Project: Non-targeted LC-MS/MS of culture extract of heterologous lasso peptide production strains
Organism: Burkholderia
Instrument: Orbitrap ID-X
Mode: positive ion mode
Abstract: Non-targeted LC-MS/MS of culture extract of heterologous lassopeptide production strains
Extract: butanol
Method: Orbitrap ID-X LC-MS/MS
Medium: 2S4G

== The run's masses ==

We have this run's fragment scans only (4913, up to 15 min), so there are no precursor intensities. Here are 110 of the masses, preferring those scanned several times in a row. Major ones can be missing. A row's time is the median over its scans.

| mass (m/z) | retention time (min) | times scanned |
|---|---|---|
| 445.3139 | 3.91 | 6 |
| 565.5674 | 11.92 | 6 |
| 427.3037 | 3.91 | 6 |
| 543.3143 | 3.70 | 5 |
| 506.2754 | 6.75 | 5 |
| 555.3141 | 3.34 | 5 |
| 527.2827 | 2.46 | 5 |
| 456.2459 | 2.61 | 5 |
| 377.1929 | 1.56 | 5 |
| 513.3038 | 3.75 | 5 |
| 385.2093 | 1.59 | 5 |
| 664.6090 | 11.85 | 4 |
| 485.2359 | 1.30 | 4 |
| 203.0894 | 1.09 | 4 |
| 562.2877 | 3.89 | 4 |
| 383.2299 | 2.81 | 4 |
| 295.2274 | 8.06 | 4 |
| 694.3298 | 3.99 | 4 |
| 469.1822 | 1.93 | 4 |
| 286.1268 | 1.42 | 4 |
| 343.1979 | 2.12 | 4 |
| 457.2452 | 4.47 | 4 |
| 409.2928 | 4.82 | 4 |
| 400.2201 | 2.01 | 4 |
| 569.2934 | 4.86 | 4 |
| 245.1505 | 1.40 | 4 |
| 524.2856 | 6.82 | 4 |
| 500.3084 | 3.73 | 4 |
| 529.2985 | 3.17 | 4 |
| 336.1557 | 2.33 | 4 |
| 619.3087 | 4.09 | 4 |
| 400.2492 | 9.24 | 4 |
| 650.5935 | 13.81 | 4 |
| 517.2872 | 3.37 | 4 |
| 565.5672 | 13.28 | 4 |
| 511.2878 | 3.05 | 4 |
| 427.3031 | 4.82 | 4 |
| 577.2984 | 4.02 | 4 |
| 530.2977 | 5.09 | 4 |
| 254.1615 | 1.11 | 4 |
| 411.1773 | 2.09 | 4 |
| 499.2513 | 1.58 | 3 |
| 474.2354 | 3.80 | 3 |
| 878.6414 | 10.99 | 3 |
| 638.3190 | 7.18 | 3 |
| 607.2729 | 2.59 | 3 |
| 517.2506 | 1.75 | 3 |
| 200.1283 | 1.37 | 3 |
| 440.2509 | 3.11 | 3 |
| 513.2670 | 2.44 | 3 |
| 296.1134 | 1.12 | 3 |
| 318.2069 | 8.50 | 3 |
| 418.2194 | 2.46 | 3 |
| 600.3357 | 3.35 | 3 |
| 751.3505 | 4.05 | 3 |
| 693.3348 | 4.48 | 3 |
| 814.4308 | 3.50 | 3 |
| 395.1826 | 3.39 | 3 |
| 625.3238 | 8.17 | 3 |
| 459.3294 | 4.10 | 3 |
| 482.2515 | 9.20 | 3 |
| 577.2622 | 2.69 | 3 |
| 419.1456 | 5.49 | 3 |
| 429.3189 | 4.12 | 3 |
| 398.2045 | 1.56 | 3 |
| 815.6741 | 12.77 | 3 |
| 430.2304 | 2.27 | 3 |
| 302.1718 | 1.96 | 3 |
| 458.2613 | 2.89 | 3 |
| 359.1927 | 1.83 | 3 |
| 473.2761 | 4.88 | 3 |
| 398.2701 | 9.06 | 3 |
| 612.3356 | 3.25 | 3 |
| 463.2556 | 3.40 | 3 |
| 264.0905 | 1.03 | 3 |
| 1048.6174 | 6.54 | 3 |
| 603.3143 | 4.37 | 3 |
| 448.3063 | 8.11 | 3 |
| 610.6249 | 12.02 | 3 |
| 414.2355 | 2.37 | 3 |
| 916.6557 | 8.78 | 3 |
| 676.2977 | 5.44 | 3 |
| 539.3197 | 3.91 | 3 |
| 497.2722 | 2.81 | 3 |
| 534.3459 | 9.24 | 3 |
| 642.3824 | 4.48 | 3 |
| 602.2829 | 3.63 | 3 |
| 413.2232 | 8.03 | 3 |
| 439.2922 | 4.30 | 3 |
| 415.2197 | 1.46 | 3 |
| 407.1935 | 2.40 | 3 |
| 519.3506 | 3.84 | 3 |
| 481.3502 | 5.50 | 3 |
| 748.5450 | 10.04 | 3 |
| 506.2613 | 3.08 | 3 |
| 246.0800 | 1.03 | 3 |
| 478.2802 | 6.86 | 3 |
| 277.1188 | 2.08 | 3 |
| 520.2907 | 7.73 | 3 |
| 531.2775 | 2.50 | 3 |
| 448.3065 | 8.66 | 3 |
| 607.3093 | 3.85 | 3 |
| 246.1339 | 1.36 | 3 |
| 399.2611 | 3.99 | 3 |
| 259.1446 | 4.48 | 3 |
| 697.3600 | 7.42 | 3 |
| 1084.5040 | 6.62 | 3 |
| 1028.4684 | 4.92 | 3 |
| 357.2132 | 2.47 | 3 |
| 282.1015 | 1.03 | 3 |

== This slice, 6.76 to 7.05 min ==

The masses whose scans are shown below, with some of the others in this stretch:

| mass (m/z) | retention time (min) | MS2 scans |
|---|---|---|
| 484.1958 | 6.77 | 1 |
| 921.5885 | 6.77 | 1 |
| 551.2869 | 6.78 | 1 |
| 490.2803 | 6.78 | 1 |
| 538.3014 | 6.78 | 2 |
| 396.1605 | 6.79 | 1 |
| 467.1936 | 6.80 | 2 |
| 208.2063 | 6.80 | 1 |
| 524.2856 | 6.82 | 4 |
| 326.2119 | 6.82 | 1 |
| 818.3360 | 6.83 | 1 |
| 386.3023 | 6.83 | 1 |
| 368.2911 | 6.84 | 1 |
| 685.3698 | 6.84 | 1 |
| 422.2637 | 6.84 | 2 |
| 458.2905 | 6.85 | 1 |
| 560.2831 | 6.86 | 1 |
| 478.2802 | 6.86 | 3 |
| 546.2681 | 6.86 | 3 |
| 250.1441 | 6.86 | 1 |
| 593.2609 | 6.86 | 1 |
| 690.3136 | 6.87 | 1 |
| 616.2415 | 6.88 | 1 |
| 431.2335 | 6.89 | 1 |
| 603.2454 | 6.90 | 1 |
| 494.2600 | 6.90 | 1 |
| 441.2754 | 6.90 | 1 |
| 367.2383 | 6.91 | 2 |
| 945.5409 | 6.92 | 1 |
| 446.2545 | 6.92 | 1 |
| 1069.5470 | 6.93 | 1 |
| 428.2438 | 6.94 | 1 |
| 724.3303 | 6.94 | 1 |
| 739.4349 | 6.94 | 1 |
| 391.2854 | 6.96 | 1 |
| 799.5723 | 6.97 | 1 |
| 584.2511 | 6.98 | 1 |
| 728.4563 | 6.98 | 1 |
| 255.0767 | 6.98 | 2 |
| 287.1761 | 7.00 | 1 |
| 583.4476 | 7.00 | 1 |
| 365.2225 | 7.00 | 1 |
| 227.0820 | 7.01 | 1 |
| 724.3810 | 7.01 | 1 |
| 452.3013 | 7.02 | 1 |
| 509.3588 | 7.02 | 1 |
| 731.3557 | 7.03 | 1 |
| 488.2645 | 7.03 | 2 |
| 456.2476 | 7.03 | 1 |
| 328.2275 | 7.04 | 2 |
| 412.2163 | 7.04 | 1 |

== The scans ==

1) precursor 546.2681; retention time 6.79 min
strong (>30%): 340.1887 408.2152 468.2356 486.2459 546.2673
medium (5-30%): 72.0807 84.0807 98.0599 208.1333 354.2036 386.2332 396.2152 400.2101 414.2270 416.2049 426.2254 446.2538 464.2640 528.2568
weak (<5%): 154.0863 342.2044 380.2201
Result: Ion C27H41NNaO9+, likely [M+Na]+ of C27H41NO9; structure open. Likely class: Fatty Acyls.
Ranked candidates for C27H41NO9 [M+Na]+:
CC(=O)OC(C)C=CC(=O)NC1CC(C)C(CC=C(C)C=CC2OC(C)(O)C(O)C3(CO3)C2O)OC1C, p=0.28
something else, p=0.72
Assigned peaks:
72.0807: C4H10N+
84.0807: C5H10N+
98.0599: C5H8NO+
154.0863: C8H12NO2+
208.1333: C12H18NO2+
340.1887: C19H27NNaO3+
342.2044: C19H29NNaO3+
354.2036: C20H29NNaO3+ (C7H12O6 lost)
380.2201: C22H31NNaO3+ (C5H10O6 lost)
386.2332: C23H32NO4+ (C4H9NaO5 lost)
396.2152: C22H31NNaO4+ (C5H10O5 lost)
400.2101: C21H31NNaO5+ (C6H10O4 lost)
408.2152: C23H31NNaO4+ (C4H10O5 lost)
416.2049: C21H31NNaO6+ (C6H10O3 lost)
426.2254: C23H33NNaO5+ (C4H8O4 lost)
446.2538: C25H36NO6+ (C2H5NaO3 lost)
468.2356: C25H35NNaO6+ (C2H6O3 lost)
486.2459: C25H37NNaO7+ (C2H4O2 lost)
528.2568: C27H39NNaO8+ (H2O lost)
546.2673: precursor

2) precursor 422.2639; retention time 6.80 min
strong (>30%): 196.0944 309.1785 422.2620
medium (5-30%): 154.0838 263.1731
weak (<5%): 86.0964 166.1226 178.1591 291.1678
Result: Ion C20H37N3NaO5+, likely [M+Na]+ of C20H37N3O5; structure open.
Assigned peaks:
154.0838: C6H13NNaO2+
196.0944: C8H15NNaO3+
263.1731: C13H24N2NaO2+ (C7H13NO3 lost)
309.1785: C14H26N2NaO4+ (C6H11NO lost)
422.2620: precursor

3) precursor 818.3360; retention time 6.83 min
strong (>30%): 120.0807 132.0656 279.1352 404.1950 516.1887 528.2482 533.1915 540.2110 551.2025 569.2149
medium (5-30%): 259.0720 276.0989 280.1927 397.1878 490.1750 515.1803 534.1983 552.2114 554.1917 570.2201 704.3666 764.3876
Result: Fragments with one fitting formula: 132.0656 C5H10NO3+, 120.0807 C8H10N+. Commonly read as 120.0807 (phenylalanine immonium), though other structures fit. No confident formula. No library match.

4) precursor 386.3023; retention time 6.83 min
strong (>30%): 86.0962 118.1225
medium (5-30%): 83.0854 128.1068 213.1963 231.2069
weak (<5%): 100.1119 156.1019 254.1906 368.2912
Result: Ion C20H40N3O4+, likely [M+H]+ of C20H39N3O4; structure open.
Ranked candidates for C20H39N3O4 [M+H]+:
CCCCC(CO)NC(=O)C(CC(C)C)NC(=O)C(CC(C)C)NC(C)=O, p=0.08
CC(=O)NC(CC(C)C)C(=O)NC(CC(C)C)C(=O)NC(CO)CC(C)C (in silico), p=0.03
something else, p=0.89
Assigned peaks:
83.0854: C6H11+
86.0962: C5H12N+
100.1119: C6H14N+
118.1225: C6H16NO+
128.1068: C7H14NO+
213.1963: C12H25N2O+ (C8H15NO3 lost)
231.2069: C12H27N2O2+ (C8H13NO2 lost)
368.2912: C20H38N3O3+ (H2O lost)

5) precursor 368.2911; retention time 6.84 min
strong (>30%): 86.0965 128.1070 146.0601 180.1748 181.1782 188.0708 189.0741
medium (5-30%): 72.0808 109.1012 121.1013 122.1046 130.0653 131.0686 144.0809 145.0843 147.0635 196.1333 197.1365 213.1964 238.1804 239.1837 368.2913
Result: Ion C20H38N3O3+, likely [M+H]+ of C20H37N3O3; structure open. A better scan would help confirm this.
Ranked candidates for C20H37N3O3 [M+H]+:
CC(=O)NC(CC(C)C)C(=O)NC(CC(C)C)C(=O)NC1CCCCC1 (in silico), p=0.10
something else, p=0.90
Assigned peaks:
72.0808: C4H10N+
86.0965: C5H12N+
109.1012: C8H13+
121.1013: C9H13+
128.1070: C7H14NO+
130.0653: C9H8N+
144.0809: C10H10N+
146.0601: C9H8NO+
180.1748: C12H22N+ (C8H16N2O3 lost)
188.0708: C11H10NO2+
196.1333: C11H18NO2+ (C9H20N2O lost)
213.1964: C12H25N2O+ (C8H13NO2 lost)
238.1804: C14H24NO2+ (C6H14N2O lost)
368.2913: precursor

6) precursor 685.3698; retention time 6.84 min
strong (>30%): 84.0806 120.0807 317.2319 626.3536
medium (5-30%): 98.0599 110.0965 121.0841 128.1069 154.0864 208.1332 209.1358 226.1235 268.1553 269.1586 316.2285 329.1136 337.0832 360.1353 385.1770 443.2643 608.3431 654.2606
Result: Fragments with one fitting formula: 154.0864 C8H12NO2+, 128.1069 C7H14NO+, 120.0807 C8H10N+, 110.0965 C7H12N+, 98.0599 C5H8NO+, 84.0806 C5H10N+. Commonly read as 120.0807 (phenylalanine immonium), 84.0806 (lysine or pipecolate immonium), though other structures fit. No confident formula. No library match.

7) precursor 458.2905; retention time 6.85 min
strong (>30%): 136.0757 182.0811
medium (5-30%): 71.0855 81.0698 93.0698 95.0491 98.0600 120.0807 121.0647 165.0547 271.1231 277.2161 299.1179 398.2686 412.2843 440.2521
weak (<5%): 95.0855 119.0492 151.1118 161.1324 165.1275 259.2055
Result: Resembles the [M+H]+ spectrum of FA 18:3 amide of tyrosine (m/z 442.2952); the precursor differs by +O. (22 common, 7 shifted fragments) Likely C27H39NO5, observed as [M+H]+. The scaffold is a hypothesis.
Assigned peaks:
81.0698: C6H9+
93.0698: C7H9+
95.0491: C6H7O+
95.0855: C7H11+
119.0492: C8H7O+
120.0807: C8H10N+
121.0647: C8H9O+
136.0757: C8H10NO+
151.1118: C10H15O+
161.1324: C12H17+
165.0547: C9H9O3+
165.1275: C11H17O+
182.0811: C9H12NO3+
259.2055: C18H27O+ (C9H13NO4 lost)
277.2161: C18H29O2+ (C9H11NO3 lost)
412.2843: C26H38NO3+ (CH2O2 lost)

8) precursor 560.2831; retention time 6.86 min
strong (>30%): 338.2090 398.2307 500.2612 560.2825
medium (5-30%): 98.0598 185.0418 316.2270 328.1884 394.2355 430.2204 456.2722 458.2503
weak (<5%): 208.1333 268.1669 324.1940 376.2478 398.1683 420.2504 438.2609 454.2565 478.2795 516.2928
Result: Ion C28H43NNaO9+, likely [M+Na]+ of C28H43NO9; structure open.
Ranked candidates for C28H43NO9 [M+Na]+:
CC(=O)OC(C)C=CC(=O)NC1CC(C)C(CC=C(C)C=CC2CC(O)(CO)CC(CC(=O)O)O2)OC1C (in silico), p=0.12
CC(=O)OC(C)C=CC(=O)NC1CC(C)C(CC=C(C)C=CC2CC(C)(O)CC(O)(CC(=O)O)O2)OC1C, p=0.09
COC(=O)CC1CC(O)C(O)C(C=CC(C)=CCC2OC(C)C(NC(=O)C=CC(C)OC(C)=O)CC2C)O1, p=0.03
something else, p=0.76
Assigned peaks:
98.0598: C5H8NO+
185.0418: C6H10NaO5+
316.2270: C20H30NO2+
324.1940: C19H27NNaO2+
328.1884: C18H27NNaO3+
338.2090: C20H29NNaO2+
394.2355: C23H33NNaO3+ (C5H10O6 lost)
398.2307: C22H33NNaO4+ (C6H10O5 lost)
430.2204: C22H33NNaO6+ (C6H10O3 lost)
438.2609: C25H37NNaO4+ (C3H6O5 lost)
456.2722: C25H39NNaO5+ (C3H4O4 lost)
458.2503: C24H37NNaO6+ (C4H6O3 lost)
500.2612: C26H39NNaO7+ (C2H4O2 lost)
560.2825: precursor

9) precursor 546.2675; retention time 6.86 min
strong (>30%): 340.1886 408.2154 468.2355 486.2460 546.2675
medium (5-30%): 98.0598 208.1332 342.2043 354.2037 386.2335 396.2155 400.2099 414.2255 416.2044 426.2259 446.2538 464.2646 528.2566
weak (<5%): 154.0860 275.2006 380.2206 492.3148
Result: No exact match. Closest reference: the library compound, CC(=O)OC(C)C=CC(=O)NC1CC(C)C(CC=C(C)C=CC2OC(C)(O)CC3(CO3)C2O)OC1C ([M+Na]+ 530.2724), shifted by +15.9949 (+O). (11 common, 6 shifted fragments) Ion C27H41NNaO9+, neutral C27H41NO9. The scaffold is a hypothesis.
Assigned peaks:
98.0598: C5H8NO+
154.0860: C8H12NO2+
208.1332: C12H18NO2+
340.1886: C19H27NNaO3+
342.2043: C19H29NNaO3+
354.2037: C20H29NNaO3+ (C7H12O6 lost)
400.2099: C21H31NNaO5+ (C6H10O4 lost)
416.2044: C21H31NNaO6+ (C6H10O3 lost)
426.2259: C23H33NNaO5+ (C4H8O4 lost)
446.2538: C25H36NO6+ (C2H5NaO3 lost)
468.2355: C25H35NNaO6+ (C2H6O3 lost)
486.2460: C25H37NNaO7+ (C2H4O2 lost)
546.2675: precursor

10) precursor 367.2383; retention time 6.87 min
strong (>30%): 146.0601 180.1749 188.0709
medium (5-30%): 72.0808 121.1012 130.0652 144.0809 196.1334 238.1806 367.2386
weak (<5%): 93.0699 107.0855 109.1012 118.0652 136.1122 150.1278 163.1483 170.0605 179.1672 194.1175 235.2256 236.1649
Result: Ion C23H31N2O2+, likely [M+H]+ of C23H30N2O2; structure open.
Assigned peaks:
72.0808: C4H10N+
121.1012: C9H13+
130.0652: C9H8N+
144.0809: C10H10N+
146.0601: C9H8NO+
163.1483: C12H19+
180.1749: C12H22N+ (C11H9NO2 lost)
188.0709: C11H10NO2+ (C12H21N lost)
196.1334: C11H18NO2+ (C12H13N lost)
238.1806: C14H24NO2+ (C9H7N lost)
367.2386: precursor

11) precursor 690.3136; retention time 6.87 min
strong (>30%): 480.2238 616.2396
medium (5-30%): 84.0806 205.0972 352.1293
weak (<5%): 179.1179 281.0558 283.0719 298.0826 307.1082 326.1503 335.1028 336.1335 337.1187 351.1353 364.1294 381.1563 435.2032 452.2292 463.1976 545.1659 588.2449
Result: Fragments with one fitting formula: 84.0806 C5H10N+. No confident formula. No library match.

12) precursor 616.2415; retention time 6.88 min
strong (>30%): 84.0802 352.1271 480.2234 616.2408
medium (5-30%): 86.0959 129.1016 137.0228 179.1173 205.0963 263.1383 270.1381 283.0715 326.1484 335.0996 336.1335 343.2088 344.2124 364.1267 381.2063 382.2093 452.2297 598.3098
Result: Fragments with one fitting formula: 86.0959 C5H12N+, 84.0802 C5H10N+. Commonly read as 86.0959 (leucine or isoleucine immonium), 84.0802 (lysine or pipecolate immonium), though other structures fit. No confident formula. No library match.

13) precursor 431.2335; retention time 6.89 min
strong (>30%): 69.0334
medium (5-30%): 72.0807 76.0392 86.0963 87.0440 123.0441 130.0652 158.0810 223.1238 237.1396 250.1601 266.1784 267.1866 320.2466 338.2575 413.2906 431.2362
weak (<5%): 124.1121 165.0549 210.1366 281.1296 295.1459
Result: Tentative composition C27H31N2O3+. Another ion of the same compound would help confirm this.
Assigned peaks:
69.0334: C4H5O+
72.0807: C4H10N+
76.0392: C2H6NO2+
86.0963: C5H12N+
87.0440: C4H7O2+
123.0441: C7H7O2+
124.1121: C8H14N+
130.0652: C9H8N+
158.0810: C7H12NO3+
165.0549: C9H9O3+
223.1238: C15H15N2+
237.1396: C16H17N2+ (C11H14O3 lost)
250.1601: C18H20N+ (C9H11NO3 lost)
267.1866: C18H23N2+ (C9H8O3 lost)
281.1296: C17H17N2O2+ (C10H14O lost)
431.2362: precursor

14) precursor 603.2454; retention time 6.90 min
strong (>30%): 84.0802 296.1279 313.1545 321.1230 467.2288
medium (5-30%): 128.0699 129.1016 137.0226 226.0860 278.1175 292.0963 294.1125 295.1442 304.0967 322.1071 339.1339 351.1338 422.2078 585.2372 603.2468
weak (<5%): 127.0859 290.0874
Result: Ion C32H35N4O8+, likely [M+H]+ of C32H34N4O8; structure open.
Assigned peaks:
84.0802: C5H10N+
127.0859: C6H11N2O+
128.0699: C6H10NO2+
129.1016: C6H13N2O+
137.0226: C7H5O3+
226.0860: C14H12NO2+
278.1175: C18H16NO2+
290.0874: C11H16NO8+
292.0963: C18H14NO3+
294.1125: C18H16NO3+
295.1442: C18H19N2O2+
296.1279: C18H18NO3+
304.0967: C19H14NO3+
313.1545: C18H21N2O3+
321.1230: C19H17N2O3+
322.1071: C19H16NO4+
339.1339: C19H19N2O4+
351.1338: C20H19N2O4+
422.2078: C24H28N3O4+ (C8H7NO4 lost)
467.2288: C25H31N4O5+ (C7H4O3 lost)
603.2468: precursor

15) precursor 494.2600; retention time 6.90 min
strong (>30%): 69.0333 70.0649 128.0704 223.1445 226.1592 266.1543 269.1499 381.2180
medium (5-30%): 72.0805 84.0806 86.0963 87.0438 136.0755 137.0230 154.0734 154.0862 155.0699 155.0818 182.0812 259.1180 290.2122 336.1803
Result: Composition C22H40NO11+; not identified further. A better scan would help confirm this.
Assigned peaks:
69.0333: C4H5O+
87.0438: C4H7O2+
137.0230: C7H5O3+
154.0862: C8H12NO2+
155.0699: C8H11O3+
182.0812: C9H12NO3+
226.1592: C16H20N+
259.1180: C12H19O6+
266.1543: C18H20NO+

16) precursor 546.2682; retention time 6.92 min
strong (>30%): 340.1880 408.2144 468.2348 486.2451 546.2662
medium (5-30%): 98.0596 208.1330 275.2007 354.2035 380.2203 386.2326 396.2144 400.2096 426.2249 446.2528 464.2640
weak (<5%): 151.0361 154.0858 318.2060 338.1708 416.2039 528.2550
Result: Composition C27H41NNaO9+; not identified further. Likely class: Fatty Acyls.
Assigned peaks:
98.0596: C5H8NO+
154.0858: C8H12NO2+
208.1330: C12H18NO2+
275.2007: C18H27O2+
340.1880: C19H27NNaO3+
354.2035: C20H29NNaO3+ (C7H12O6 lost)
380.2203: C22H31NNaO3+ (C5H10O6 lost)
386.2326: C23H32NO4+ (C4H9NaO5 lost)
396.2144: C22H31NNaO4+ (C5H10O5 lost)
400.2096: C21H31NNaO5+ (C6H10O4 lost)
408.2144: C23H31NNaO4+ (C4H10O5 lost)
416.2039: C21H31NNaO6+ (C6H10O3 lost)
426.2249: C23H33NNaO5+ (C4H8O4 lost)
464.2640: C25H38NO7+ (C2H3NaO2 lost)
468.2348: C25H35NNaO6+ (C2H6O3 lost)
486.2451: C25H37NNaO7+ (C2H4O2 lost)
528.2550: C27H39NNaO8+ (H2O lost)
546.2662: precursor

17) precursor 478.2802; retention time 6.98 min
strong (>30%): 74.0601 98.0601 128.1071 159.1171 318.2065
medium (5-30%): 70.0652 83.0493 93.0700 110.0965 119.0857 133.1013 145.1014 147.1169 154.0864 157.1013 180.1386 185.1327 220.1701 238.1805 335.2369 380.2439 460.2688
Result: Ion C26H40NO7+, likely [M+H]+ of C26H39NO7; structure open.
Assigned peaks:
70.0652: C4H8N+
74.0601: C3H8NO+
83.0493: C5H7O+
93.0700: C7H9+
98.0601: C5H8NO+
110.0965: C7H12N+
119.0857: C9H11+
128.1071: C7H14NO+
133.1013: C10H13+
145.1014: C11H13+
147.1169: C11H15+
154.0864: C8H12NO2+
157.1013: C12H13+
159.1171: C12H15+
180.1386: C11H18NO+
185.1327: C14H17+
220.1701: C14H22NO+
238.1805: C14H24NO2+
318.2065: C19H28NO3+ (C7H12O4 lost)
335.2369: C24H31O+
380.2439: C21H34NO5+ (C5H6O2 lost)
460.2688: C26H38NO6+ (H2O lost)

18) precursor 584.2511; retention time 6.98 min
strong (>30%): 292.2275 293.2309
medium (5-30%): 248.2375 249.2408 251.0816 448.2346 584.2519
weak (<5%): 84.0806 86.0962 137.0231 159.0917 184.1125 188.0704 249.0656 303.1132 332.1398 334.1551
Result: Tentative composition C32H34N5O6+. Another ion of the same compound would help confirm this.

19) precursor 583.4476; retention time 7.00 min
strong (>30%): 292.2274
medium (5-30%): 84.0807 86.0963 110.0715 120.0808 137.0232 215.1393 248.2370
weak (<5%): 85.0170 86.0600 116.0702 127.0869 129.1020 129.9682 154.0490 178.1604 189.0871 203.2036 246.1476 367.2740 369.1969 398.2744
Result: Tentative composition C36H59N2O4+.
Assigned peaks:
84.0807: C5H10N+
86.0963: C5H12N+
120.0808: C8H10N+
137.0232: C7H5O3+
215.1393: C10H19N2O3+
248.2370: C17H30N+
292.2274: C18H30NO2+

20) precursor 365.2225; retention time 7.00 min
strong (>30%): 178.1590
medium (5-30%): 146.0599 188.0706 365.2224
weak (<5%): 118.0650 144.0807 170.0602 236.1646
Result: Composition C23H29N2O2+; not identified further.
Assigned peaks:
144.0807: C10H10N+
146.0599: C9H8NO+
178.1590: C12H20N+ (C11H9NO2 lost)
188.0706: C11H10NO2+ (C12H19N lost)
365.2224: precursor

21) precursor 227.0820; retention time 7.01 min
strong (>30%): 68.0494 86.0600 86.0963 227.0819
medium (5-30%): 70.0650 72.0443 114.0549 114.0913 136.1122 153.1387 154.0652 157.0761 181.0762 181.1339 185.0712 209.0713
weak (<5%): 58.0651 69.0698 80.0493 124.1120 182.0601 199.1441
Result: Composition C13H11N2O2+; not identified further. A better scan would help confirm this.

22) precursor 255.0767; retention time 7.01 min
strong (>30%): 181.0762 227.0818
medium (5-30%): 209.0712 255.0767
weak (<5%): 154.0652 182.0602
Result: Composition C14H11N2O3+; not identified further.
Assigned peaks:
181.0762: C12H9N2+ (C2H2O3 lost)
209.0712: C13H9N2O+ (CH2O2 lost)
227.0818: C13H11N2O2+ (CO lost)
255.0767: precursor

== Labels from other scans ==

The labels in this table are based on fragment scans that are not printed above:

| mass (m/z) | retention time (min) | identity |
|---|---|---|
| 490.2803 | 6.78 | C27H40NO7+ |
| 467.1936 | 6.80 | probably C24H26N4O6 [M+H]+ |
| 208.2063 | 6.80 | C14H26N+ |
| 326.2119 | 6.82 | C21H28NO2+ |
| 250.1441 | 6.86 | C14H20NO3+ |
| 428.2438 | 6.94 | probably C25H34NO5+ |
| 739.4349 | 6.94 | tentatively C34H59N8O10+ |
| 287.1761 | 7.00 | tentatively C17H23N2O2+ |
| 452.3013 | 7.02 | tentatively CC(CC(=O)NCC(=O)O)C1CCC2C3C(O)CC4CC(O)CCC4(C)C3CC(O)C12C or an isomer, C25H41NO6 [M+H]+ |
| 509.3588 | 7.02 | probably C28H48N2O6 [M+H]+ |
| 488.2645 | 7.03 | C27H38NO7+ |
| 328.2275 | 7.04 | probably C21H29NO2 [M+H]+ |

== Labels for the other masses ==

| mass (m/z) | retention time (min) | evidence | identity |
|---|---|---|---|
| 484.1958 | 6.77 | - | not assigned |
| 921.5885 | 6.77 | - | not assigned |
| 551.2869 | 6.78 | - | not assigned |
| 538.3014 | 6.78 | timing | probably [M+H]+ of the molecule that gives 560.2831 (C28H43NO9) |
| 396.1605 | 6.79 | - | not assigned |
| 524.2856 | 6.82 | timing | probably [M+H]+ of the molecule that gives 546.2681 (C27H41NO9) |
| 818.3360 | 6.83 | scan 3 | not assigned |
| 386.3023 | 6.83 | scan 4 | probably C20H39N3O4 [M+H]+ |
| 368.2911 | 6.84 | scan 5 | probably C20H37N3O3 [M+H]+ |
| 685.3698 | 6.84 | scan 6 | not assigned |
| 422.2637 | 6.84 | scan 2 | probably C20H37N3O5 [M+Na]+ |
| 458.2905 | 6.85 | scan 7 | probably C27H39NO5 [M+H]+ |
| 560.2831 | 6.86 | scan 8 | probably C28H43NO9 [M+Na]+ |
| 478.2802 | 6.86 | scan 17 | probably C26H39NO7 [M+H]+ |
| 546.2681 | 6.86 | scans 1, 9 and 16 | probably C27H41NO9 [M+Na]+ |
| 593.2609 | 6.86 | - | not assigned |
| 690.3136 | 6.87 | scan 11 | not assigned |
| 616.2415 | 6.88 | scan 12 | not assigned |
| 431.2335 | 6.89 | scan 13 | tentatively C27H31N2O3+ |
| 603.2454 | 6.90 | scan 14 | probably C32H34N4O8 [M+H]+ |
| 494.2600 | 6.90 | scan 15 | probably C22H40NO11+ |
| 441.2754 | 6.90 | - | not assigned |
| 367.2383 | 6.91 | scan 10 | probably C23H30N2O2 [M+H]+ |
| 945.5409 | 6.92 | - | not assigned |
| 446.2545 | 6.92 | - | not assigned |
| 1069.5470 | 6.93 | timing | probably [2M+Na]+ of the molecule that gives 546.2681 (C27H41NO9) |
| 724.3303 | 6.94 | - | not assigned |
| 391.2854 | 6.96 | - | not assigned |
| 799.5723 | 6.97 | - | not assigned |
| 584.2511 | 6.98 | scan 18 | tentatively C32H34N5O6+ |
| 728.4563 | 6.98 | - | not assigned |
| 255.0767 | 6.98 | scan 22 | C14H11N2O3+ |
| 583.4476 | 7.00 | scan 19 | tentatively C36H59N2O4+ |
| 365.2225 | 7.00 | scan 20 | C23H29N2O2+ |
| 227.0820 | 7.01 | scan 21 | probably C13H11N2O2+ |
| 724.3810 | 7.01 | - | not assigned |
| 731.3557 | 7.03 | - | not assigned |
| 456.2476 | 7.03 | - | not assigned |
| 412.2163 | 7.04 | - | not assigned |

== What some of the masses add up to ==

- At 6.86 min, 2 masses probably come from one molecule, C28H43NO9: 560.2831 [M+Na]+ and 538.3014 [M+H]+.
- At 6.86 min, 3 masses probably come from one molecule, C27H41NO9: 546.2681 [M+Na]+, 524.2856 [M+H]+ and 1069.5470 [2M+Na]+.